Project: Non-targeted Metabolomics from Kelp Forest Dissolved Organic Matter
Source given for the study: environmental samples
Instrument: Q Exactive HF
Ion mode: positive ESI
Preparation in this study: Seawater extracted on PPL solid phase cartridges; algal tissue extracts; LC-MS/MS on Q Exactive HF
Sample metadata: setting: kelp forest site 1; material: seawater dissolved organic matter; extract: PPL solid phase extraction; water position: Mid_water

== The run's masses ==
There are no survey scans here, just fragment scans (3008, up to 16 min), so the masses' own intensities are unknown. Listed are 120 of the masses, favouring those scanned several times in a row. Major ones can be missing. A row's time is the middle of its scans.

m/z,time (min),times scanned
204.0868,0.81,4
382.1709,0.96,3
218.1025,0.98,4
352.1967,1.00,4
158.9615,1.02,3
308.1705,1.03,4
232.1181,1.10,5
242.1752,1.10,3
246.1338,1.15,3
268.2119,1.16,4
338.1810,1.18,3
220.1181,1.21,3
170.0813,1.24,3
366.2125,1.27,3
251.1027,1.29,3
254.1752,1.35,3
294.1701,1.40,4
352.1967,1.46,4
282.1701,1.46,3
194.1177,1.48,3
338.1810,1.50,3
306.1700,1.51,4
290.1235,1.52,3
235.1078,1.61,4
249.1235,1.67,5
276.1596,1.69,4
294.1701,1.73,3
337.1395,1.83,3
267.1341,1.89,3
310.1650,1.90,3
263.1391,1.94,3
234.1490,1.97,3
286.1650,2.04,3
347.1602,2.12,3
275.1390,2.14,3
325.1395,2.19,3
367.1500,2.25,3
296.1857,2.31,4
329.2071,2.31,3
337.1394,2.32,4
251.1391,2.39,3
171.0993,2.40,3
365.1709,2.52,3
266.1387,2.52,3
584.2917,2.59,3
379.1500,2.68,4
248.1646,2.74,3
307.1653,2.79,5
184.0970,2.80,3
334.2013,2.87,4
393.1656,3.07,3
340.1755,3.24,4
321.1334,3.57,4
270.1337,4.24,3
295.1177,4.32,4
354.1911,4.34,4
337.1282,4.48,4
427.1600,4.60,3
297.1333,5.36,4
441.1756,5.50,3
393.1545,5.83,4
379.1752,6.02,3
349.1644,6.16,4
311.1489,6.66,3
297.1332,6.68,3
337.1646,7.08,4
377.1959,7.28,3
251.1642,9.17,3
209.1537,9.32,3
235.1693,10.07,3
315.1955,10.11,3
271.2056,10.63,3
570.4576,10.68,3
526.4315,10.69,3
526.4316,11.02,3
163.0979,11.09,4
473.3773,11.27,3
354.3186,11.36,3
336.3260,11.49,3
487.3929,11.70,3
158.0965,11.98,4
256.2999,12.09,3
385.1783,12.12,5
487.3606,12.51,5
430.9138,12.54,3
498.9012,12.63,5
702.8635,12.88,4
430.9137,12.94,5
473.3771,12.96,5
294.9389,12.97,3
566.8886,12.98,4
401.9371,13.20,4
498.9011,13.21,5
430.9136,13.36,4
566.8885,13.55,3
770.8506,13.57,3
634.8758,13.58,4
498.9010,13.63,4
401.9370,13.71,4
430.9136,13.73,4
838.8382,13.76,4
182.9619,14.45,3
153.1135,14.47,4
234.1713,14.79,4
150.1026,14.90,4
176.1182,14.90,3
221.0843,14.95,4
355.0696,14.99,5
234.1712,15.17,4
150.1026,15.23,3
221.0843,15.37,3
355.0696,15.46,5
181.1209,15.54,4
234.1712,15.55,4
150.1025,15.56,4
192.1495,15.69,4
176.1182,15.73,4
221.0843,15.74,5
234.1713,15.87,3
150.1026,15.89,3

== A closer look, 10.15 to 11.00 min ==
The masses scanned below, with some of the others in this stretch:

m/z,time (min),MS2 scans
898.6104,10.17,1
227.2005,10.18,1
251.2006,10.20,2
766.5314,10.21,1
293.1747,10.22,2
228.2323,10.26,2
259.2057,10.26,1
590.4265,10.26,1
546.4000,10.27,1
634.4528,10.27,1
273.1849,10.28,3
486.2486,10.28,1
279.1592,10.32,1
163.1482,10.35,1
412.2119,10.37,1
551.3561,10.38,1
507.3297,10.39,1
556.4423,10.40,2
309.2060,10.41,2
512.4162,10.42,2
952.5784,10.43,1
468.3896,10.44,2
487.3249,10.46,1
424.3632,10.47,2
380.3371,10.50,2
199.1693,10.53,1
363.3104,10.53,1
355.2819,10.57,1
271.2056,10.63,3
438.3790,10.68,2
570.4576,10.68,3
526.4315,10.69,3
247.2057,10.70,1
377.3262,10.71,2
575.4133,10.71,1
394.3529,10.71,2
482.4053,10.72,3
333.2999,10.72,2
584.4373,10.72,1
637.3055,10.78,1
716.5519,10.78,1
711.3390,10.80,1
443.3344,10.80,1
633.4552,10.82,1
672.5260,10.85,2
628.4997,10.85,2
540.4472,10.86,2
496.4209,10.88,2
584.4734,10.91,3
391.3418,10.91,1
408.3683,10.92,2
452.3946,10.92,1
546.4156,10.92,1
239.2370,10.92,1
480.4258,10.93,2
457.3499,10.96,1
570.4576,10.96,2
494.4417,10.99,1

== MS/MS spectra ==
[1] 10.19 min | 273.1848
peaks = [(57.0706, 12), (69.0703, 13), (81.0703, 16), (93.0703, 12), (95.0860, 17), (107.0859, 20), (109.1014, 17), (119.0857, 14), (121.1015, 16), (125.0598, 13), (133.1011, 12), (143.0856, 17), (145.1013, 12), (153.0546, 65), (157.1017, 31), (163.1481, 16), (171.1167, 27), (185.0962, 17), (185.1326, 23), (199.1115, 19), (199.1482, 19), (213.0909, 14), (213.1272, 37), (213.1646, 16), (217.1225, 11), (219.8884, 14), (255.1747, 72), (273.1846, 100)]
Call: Composition C18H25O2+; not identified further.
Peak assignments: 273.1846 = precursor | 255.1747 = C18H23O+ (H2O lost) | 217.1225 = C14H17O2+ (C4H8 lost) | 213.1646 = C16H21+ (C2H4O2 lost) | 213.1272 = C15H17O+ (C3H8O lost) | 199.1482 = C15H19+ (C3H6O2 lost) | 199.1115 = C14H15O+ (C4H10O lost) | 185.1326 = C14H17+ (C4H8O2 lost) | 185.0962 = C13H13O+ (C5H12O lost) | 171.1167 = C13H15+ (C5H10O2 lost) | 163.1481 = C12H19+ (C6H6O2 lost) | 157.1017 = C12H13+ (C6H12O2 lost) | 145.1013 = C11H13+ (C7H12O2 lost) | 143.0856 = C11H11+ (C7H14O2 lost) | 133.1011 = C10H13+ (C8H12O2 lost) | 125.0598 = C7H9O2+ (C11H16 lost) | 121.1015 = C9H13+ (C9H12O2 lost) | 119.0857 = C9H11+ (C9H14O2 lost) | 109.1014 = C8H13+ (C10H12O2 lost) | 107.0859 = C8H11+ (C10H14O2 lost) | 95.0860 = C7H11+ (C11H14O2 lost) | 93.0703 = C7H9+ (C11H16O2 lost) | 81.0703 = C6H9+ (C12H16O2 lost) | 69.0703 = C5H9+ | 57.0706 = C4H9+

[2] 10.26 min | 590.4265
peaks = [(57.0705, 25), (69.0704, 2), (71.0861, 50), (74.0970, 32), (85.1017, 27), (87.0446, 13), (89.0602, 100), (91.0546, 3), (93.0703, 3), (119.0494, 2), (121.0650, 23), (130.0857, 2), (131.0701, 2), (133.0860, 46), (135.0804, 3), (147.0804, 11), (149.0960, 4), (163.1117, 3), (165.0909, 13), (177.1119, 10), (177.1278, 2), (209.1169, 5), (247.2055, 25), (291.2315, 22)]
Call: Composition C31H60NO9+; not identified further. Class: Phenol ethers.
Peak assignments: 291.2315 = C19H31O2+ | 247.2055 = C17H27O+ | 209.1169 = C12H17O3+ | 165.0909 = C10H13O2+ | 149.0960 = C10H13O+ | 147.0804 = C10H11O+ | 121.0650 = C8H9O+ | 87.0446 = C4H7O2+ | 85.1017 = C6H13+ | 71.0861 = C5H11+ | 57.0705 = C4H9+

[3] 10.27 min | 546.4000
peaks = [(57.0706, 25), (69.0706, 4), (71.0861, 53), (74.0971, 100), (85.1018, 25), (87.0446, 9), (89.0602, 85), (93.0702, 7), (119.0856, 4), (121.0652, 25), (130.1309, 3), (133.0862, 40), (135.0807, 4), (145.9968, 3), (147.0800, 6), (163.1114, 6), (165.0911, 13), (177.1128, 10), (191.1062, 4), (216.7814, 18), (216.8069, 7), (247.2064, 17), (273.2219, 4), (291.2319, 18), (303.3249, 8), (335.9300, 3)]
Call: Composition C29H56NO8+; not identified further. Class: Phenol ethers.
Peak assignments: 291.2319 = C19H31O2+ | 247.2064 = C17H27O+ | 191.1062 = C12H15O2+ | 165.0911 = C10H13O2+ | 163.1114 = C11H15O+ | 147.0800 = C10H11O+ | 135.0807 = C9H11O+ | 121.0652 = C8H9O+ | 93.0702 = C7H9+ | 87.0446 = C4H7O2+ | 85.1018 = C6H13+ | 71.0861 = C5H11+ | 57.0706 = C4H9+

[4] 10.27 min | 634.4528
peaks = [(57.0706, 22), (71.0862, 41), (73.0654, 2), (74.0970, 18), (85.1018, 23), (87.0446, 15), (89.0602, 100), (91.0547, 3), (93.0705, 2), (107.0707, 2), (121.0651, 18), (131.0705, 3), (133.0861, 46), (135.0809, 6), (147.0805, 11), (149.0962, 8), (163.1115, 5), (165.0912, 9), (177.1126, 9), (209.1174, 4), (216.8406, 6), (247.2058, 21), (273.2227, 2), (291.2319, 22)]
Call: Composition C33H64NO10+; not identified further.
Peak assignments: 291.2319 = C19H31O2+ | 247.2058 = C17H27O+ | 177.1126 = C8H17O4+ | 165.0912 = C10H13O2+ | 163.1115 = C11H15O+ | 149.0962 = C10H13O+ | 147.0805 = C10H11O+ | 135.0809 = C9H11O+ | 133.0861 = C6H13O3+ | 121.0651 = C8H9O+ | 89.0602 = C4H9O2+ | 87.0446 = C4H7O2+ | 85.1018 = C6H13+ | 71.0862 = C5H11+ | 57.0706 = C4H9+

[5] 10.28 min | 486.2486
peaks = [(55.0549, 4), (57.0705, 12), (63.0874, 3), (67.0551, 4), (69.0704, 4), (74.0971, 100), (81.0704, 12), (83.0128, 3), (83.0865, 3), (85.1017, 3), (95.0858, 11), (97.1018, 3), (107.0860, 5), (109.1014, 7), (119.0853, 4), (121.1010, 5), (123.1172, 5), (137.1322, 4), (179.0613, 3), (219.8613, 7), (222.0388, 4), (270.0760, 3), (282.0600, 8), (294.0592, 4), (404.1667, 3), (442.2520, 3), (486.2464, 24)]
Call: Fragments with one fitting formula: 109.1014 C8H13+, 95.0858 C7H11+, 81.0704 C6H9+.

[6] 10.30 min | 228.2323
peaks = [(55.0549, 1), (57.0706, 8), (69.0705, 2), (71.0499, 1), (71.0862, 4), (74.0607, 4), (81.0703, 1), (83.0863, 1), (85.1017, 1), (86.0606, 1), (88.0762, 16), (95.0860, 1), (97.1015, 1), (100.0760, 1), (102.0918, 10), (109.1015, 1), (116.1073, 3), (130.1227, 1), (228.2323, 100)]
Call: Tetradecanamide, CCCCCCCCCCCCCC(N)=O or a close isomer (C14H29NO, [M+H]+). Class: Fatty Acyls.
Peak assignments: 228.2323 = precursor | 130.1227 = C7H16NO+ (C7H14 lost) | 116.1073 = C6H14NO+ (C8H16 lost) | 102.0918 = C5H12NO+ (C9H18 lost) | 100.0760 = C5H10NO+ (C9H20 lost) | 97.1015 = C7H13+ (C7H17NO lost) | 95.0860 = C7H11+ | 88.0762 = C4H10NO+ (C10H20 lost) | 85.1017 = C6H13+ (C8H17NO lost) | 83.0863 = C6H11+ (C8H19NO lost) | 81.0703 = C6H9+ | 74.0607 = C3H8NO+ (C11H22 lost) | 71.0862 = C5H11+ (C9H19NO lost) | 71.0499 = C4H7O+ (C10H23N lost) | 69.0705 = C5H9+ (C9H21NO lost) | 57.0706 = C4H9+ (C10H21NO lost) | 55.0549 = C4H7+ (C10H23NO lost)

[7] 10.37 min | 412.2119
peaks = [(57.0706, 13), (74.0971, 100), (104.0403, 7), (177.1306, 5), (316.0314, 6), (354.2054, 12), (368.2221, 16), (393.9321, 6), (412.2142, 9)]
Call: Ion formula probably C24H30NO5+.
Peak assignments: 412.2142 = precursor | 368.2221 = C23H30NO3+ (CO2 lost) | 74.0971 = C4H12N+ | 57.0706 = C4H9+
Ranked candidates for C24H29NO5 [M+H]+: CCN(CC)C(=O)C=C(C)c1ccc(OC(C)c2ccccc2)cc1OCC(=O)O 0.12 | CCN(CC)C(=O)C=C(C)c1cc(OCC(=O)O)cc(OC(C)c2ccccc2)c1 0.03 | other 0.85

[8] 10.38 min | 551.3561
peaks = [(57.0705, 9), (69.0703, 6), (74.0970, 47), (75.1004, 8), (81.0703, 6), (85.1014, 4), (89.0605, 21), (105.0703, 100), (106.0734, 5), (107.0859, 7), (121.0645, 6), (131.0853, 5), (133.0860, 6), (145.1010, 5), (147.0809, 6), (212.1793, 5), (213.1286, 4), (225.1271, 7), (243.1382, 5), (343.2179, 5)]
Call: Fragments with one fitting formula: 133.0860 C6H13O3+, 107.0859 C8H11+, 105.0703 C8H9+, 81.0703 C6H9+, 69.0703 C5H9+.

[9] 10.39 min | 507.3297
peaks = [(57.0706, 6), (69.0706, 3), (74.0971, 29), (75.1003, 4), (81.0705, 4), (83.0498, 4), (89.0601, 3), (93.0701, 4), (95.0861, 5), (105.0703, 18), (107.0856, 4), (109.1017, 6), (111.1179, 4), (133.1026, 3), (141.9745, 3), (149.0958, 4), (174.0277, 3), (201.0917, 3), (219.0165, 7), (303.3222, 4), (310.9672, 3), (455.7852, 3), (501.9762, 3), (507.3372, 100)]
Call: Fragments with one fitting formula: 109.1017 C8H13+, 107.0856 C8H11+, 105.0703 C8H9+, 95.0861 C7H11+, 93.0701 C7H9+, 89.0601 C4H9O2+, 81.0705 C6H9+.

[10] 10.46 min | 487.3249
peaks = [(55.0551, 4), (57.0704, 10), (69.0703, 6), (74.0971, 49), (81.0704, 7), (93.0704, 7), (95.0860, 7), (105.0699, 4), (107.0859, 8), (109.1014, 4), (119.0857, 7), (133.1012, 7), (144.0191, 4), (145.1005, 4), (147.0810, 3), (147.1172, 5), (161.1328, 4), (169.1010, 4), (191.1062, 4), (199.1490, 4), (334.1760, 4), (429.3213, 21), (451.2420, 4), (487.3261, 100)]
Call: Likely formula C24H48O8 ([M+Na]+, ion C24H48NaO8+). Another ion of the same compound would help confirm this.
Peak assignments: 487.3261 = precursor | 429.3213 = C24H45O6+ | 199.1490 = C15H19+ | 191.1062 = C12H15O2+ | 169.1010 = C13H13+ | 161.1328 = C12H17+ | 147.1172 = C11H15+ | 147.0810 = C10H11O+ | 145.1005 = C11H13+ | 133.1012 = C10H13+ | 119.0857 = C9H11+ | 109.1014 = C8H13+ | 107.0859 = C8H11+ | 105.0699 = C8H9+ | 95.0860 = C7H11+ | 93.0704 = C7H9+ | 81.0704 = C6H9+ | 69.0703 = C5H9+ | 57.0704 = C4H9+ | 55.0551 = C4H7+

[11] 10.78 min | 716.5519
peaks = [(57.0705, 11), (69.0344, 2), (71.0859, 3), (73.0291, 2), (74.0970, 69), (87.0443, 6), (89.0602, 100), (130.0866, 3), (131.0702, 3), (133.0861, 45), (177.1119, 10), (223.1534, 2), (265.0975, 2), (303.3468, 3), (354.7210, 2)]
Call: Composition C36H78NO12+; not identified further. Class: Organooxygen compounds.
Peak assignments: 177.1119 = C8H17O4+ | 133.0861 = C6H13O3+ | 89.0602 = C4H9O2+ | 87.0443 = C4H7O2+ | 57.0705 = C4H9+

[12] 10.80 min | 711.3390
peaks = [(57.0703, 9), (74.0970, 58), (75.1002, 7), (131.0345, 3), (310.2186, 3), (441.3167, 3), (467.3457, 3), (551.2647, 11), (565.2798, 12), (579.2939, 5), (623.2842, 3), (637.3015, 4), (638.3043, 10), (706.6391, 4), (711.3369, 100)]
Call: Fragments with one fitting formula: 131.0345 C5H7O4+, 57.0703 C4H9+.

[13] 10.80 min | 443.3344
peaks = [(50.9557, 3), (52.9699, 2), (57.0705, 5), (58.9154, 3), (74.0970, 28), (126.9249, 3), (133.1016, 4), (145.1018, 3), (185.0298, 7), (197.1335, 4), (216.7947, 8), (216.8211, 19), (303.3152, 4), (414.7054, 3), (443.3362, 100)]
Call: Composition C23H48NaO6+; not identified further. Another ion of the same compound would help confirm this.

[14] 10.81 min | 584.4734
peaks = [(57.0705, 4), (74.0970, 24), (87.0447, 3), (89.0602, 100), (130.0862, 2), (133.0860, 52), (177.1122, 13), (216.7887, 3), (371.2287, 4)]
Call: Composition C30H66NO9+; not identified further. Class: Organooxygen compounds.
Peak assignments: 177.1122 = C8H17O4+ | 133.0860 = C6H13O3+ | 89.0602 = C4H9O2+ | 57.0705 = C4H9+

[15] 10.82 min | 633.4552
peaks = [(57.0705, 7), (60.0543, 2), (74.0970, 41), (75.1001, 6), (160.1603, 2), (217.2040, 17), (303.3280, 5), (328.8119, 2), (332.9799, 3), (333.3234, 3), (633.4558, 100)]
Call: Ion formula probably C32H66NaO10+. Another ion of the same compound would help confirm this.

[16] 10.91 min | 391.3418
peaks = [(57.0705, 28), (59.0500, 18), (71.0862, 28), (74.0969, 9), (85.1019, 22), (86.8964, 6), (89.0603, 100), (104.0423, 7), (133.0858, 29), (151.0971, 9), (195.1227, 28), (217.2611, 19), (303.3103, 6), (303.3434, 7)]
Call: [M+H]+ of C22H46O5; a weak lead is 2-[2-[2-(2-tetradecoxyethoxy)ethoxy]ethoxy]ethanol, CCCCCCCCCCCCCCOCCOCCOCCOCCO or something close to it. Class: Organooxygen compounds.
Peak assignments: 195.1227 = C8H19O5+ (C14H28 lost) | 151.0971 = C6H15O4+ | 85.1019 = C6H13+ | 71.0862 = C5H11+ | 59.0500 = C3H7O+ | 57.0705 = C4H9+

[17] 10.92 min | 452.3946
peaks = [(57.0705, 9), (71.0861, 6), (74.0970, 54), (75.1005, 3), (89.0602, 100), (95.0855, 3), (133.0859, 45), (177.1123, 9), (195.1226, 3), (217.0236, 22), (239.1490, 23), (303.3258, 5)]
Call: Composition C24H54NO6+; not identified further. Class: Organooxygen compounds.
Peak assignments: 239.1490 = C10H23O6+ | 71.0861 = C5H11+ | 57.0705 = C4H9+

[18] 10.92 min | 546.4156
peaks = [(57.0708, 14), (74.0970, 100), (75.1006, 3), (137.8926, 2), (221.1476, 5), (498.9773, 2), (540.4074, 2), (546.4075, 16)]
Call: Candidate ion formulas, none certain: C33H56NO5+, score 0.54. Under C33H56NO5+: assigned ions: 74.0970 C4H12N+, 57.0708 C4H9+.

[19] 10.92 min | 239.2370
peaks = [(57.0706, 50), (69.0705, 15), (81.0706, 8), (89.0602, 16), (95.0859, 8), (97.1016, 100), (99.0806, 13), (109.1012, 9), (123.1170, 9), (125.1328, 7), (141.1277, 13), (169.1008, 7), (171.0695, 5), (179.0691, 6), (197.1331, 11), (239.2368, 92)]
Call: Composition C16H31O+; not identified further.
Peak assignments: 239.2368 = precursor | 141.1277 = C9H17O+ (C7H14 lost) | 125.1328 = C9H17+ (C7H14O lost) | 123.1170 = C9H15+ (C7H16O lost) | 109.1012 = C8H13+ (C8H18O lost) | 99.0806 = C6H11O+ (C10H20 lost) | 97.1016 = C7H13+ (C9H18O lost) | 95.0859 = C7H11+ (C9H20O lost) | 81.0706 = C6H9+ (C10H22O lost) | 69.0705 = C5H9+ (C11H22O lost) | 57.0706 = C4H9+ (C12H22O lost)

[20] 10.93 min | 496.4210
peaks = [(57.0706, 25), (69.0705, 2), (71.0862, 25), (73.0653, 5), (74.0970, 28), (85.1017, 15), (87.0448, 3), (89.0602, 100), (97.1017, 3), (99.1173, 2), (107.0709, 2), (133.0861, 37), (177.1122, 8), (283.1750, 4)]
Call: Composition C26H58NO7+; not identified further. Class: Organooxygen compounds.
Peak assignments: 283.1750 = C12H27O7+ | 85.1017 = C6H13+ | 73.0653 = C4H9O+ | 71.0862 = C5H11+ | 57.0706 = C4H9+

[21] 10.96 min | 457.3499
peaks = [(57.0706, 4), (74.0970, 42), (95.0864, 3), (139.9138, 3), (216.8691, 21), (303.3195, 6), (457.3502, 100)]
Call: Composition C24H50NaO6+; not identified further. Another ion of the same compound would help confirm this.

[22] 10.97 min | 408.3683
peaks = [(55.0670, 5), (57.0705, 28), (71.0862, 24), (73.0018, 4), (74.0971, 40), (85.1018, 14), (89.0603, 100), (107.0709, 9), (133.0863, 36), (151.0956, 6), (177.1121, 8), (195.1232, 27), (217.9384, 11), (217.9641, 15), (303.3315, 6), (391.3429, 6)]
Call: Elutes with scan 16, and together they fit one molecule, C22H46O5, as [M+H]+ there and [M+NH4]+ here. So this ion is probably C22H50NO5+.
Peak assignments: 391.3429 = C22H47O5+ (NH3 lost) | 195.1232 = C8H19O5+ | 107.0709 = C4H11O3+ | 85.1018 = C6H13+ | 71.0862 = C5H11+ | 57.0705 = C4H9+

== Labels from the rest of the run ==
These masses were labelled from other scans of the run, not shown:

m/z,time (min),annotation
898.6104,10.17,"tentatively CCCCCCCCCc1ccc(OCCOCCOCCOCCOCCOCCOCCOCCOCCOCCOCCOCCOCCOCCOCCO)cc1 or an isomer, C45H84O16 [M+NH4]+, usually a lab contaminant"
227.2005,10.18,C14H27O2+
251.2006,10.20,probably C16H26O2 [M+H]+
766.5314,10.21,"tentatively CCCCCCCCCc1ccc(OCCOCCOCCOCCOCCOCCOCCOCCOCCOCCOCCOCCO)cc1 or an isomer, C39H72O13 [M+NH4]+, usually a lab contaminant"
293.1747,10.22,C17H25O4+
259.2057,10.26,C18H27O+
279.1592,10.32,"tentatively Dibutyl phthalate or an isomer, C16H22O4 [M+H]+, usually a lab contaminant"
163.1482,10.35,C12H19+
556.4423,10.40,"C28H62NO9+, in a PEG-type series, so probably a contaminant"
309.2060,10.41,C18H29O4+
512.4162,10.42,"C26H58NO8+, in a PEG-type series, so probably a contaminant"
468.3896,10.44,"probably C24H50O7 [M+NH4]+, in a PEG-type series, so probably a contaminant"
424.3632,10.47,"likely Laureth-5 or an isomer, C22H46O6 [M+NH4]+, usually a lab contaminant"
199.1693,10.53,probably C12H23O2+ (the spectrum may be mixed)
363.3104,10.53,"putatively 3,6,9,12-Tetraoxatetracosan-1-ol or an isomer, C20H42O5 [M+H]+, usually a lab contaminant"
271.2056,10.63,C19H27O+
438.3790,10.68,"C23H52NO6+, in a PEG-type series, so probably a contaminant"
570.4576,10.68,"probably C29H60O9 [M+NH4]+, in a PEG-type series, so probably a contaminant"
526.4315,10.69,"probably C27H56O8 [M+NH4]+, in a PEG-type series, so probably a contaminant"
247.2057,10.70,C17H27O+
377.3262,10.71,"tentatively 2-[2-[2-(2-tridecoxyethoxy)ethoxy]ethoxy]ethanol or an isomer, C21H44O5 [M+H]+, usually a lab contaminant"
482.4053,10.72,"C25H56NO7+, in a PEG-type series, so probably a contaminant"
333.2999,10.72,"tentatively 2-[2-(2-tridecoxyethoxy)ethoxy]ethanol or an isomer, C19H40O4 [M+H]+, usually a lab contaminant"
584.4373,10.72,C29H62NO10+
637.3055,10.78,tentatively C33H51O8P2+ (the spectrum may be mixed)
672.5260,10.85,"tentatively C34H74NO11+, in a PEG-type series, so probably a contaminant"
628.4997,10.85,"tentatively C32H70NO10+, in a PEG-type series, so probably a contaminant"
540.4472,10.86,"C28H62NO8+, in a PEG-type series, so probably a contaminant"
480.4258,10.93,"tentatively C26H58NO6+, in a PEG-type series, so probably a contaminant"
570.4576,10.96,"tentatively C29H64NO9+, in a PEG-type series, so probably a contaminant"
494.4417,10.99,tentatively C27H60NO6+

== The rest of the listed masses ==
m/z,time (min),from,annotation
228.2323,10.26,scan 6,"Tetradecanamide or an isomer, C14H29NO [M+H]+, usually a lab contaminant"
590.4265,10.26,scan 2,"C31H60NO9+, in a PEG-type series, so probably a contaminant"
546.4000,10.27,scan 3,"C29H56NO8+, in a PEG-type series, so probably a contaminant"
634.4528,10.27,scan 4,"C33H64NO10+, in a PEG-type series, so probably a contaminant"
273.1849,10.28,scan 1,C18H25O2+
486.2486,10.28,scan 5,unknown
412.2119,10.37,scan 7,tentatively C24H30NO5+
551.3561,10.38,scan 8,unknown
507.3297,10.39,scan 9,unknown
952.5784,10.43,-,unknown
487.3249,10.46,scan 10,probably C24H48O8 [M+Na]+
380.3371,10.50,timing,"probably [M+NH4]+ of the molecule that gives 363.3104 (putatively 3,6,9,12-Tetraoxatetracosan-1-ol or an isomer), usually a lab contaminant"
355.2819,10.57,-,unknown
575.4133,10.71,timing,"probably [M+Na]+ of the molecule that gives 570.4576 (C29H60O9), in a PEG-type series, so probably a contaminant"
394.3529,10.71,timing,"probably [M+NH4]+ of the molecule that gives 377.3262 (C21H44O5), usually a lab contaminant"
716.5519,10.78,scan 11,"C36H78NO12+, in a PEG-type series, so probably a contaminant"
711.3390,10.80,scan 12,unknown
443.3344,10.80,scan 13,probably C23H48NaO6+
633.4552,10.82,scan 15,tentatively C32H66NaO10+
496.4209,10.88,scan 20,"C26H58NO7+, in a PEG-type series, so probably a contaminant"
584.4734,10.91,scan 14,"C30H66NO9+, in a PEG-type series, so probably a contaminant"
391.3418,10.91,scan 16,"tentatively 2-[2-[2-(2-tetradecoxyethoxy)ethoxy]ethoxy]ethanol or an isomer, C22H46O5 [M+H]+, usually a lab contaminant"
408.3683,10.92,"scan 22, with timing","probably [M+NH4]+ of the molecule that gives 391.3418 (C22H46O5), usually a lab contaminant"
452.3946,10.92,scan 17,"C24H54NO6+, in a PEG-type series, so probably a contaminant"
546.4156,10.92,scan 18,unknown
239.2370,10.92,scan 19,C16H31O+
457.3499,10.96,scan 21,probably C24H50NaO6+

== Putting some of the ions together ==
- At 10.53 min, 2 masses probably come from one molecule, putatively 3,6,9,12-Tetraoxatetracosan-1-ol or an isomer (C20H42O5), usually a lab contaminant: 363.3104 [M+H]+ and 380.3371 [M+NH4]+.
- At 10.68 min, 2 masses probably come from one molecule, C29H60O9, in a PEG-type series, so probably a contaminant: 570.4576 [M+NH4]+ and 575.4133 [M+Na]+.
- At 10.71 min, 2 masses probably come from one molecule, tentatively 2-[2-[2-(2-tridecoxyethoxy)ethoxy]ethoxy]ethanol or an isomer (C21H44O5), usually a lab contaminant: 377.3262 [M+H]+ and 394.3529 [M+NH4]+.
- At 10.91 min, 2 masses probably come from one molecule, tentatively 2-[2-[2-(2-tetradecoxyethoxy)ethoxy]ethoxy]ethanol or an isomer (C22H46O5), usually a lab contaminant: 391.3418 [M+H]+ and 408.3683 [M+NH4]+.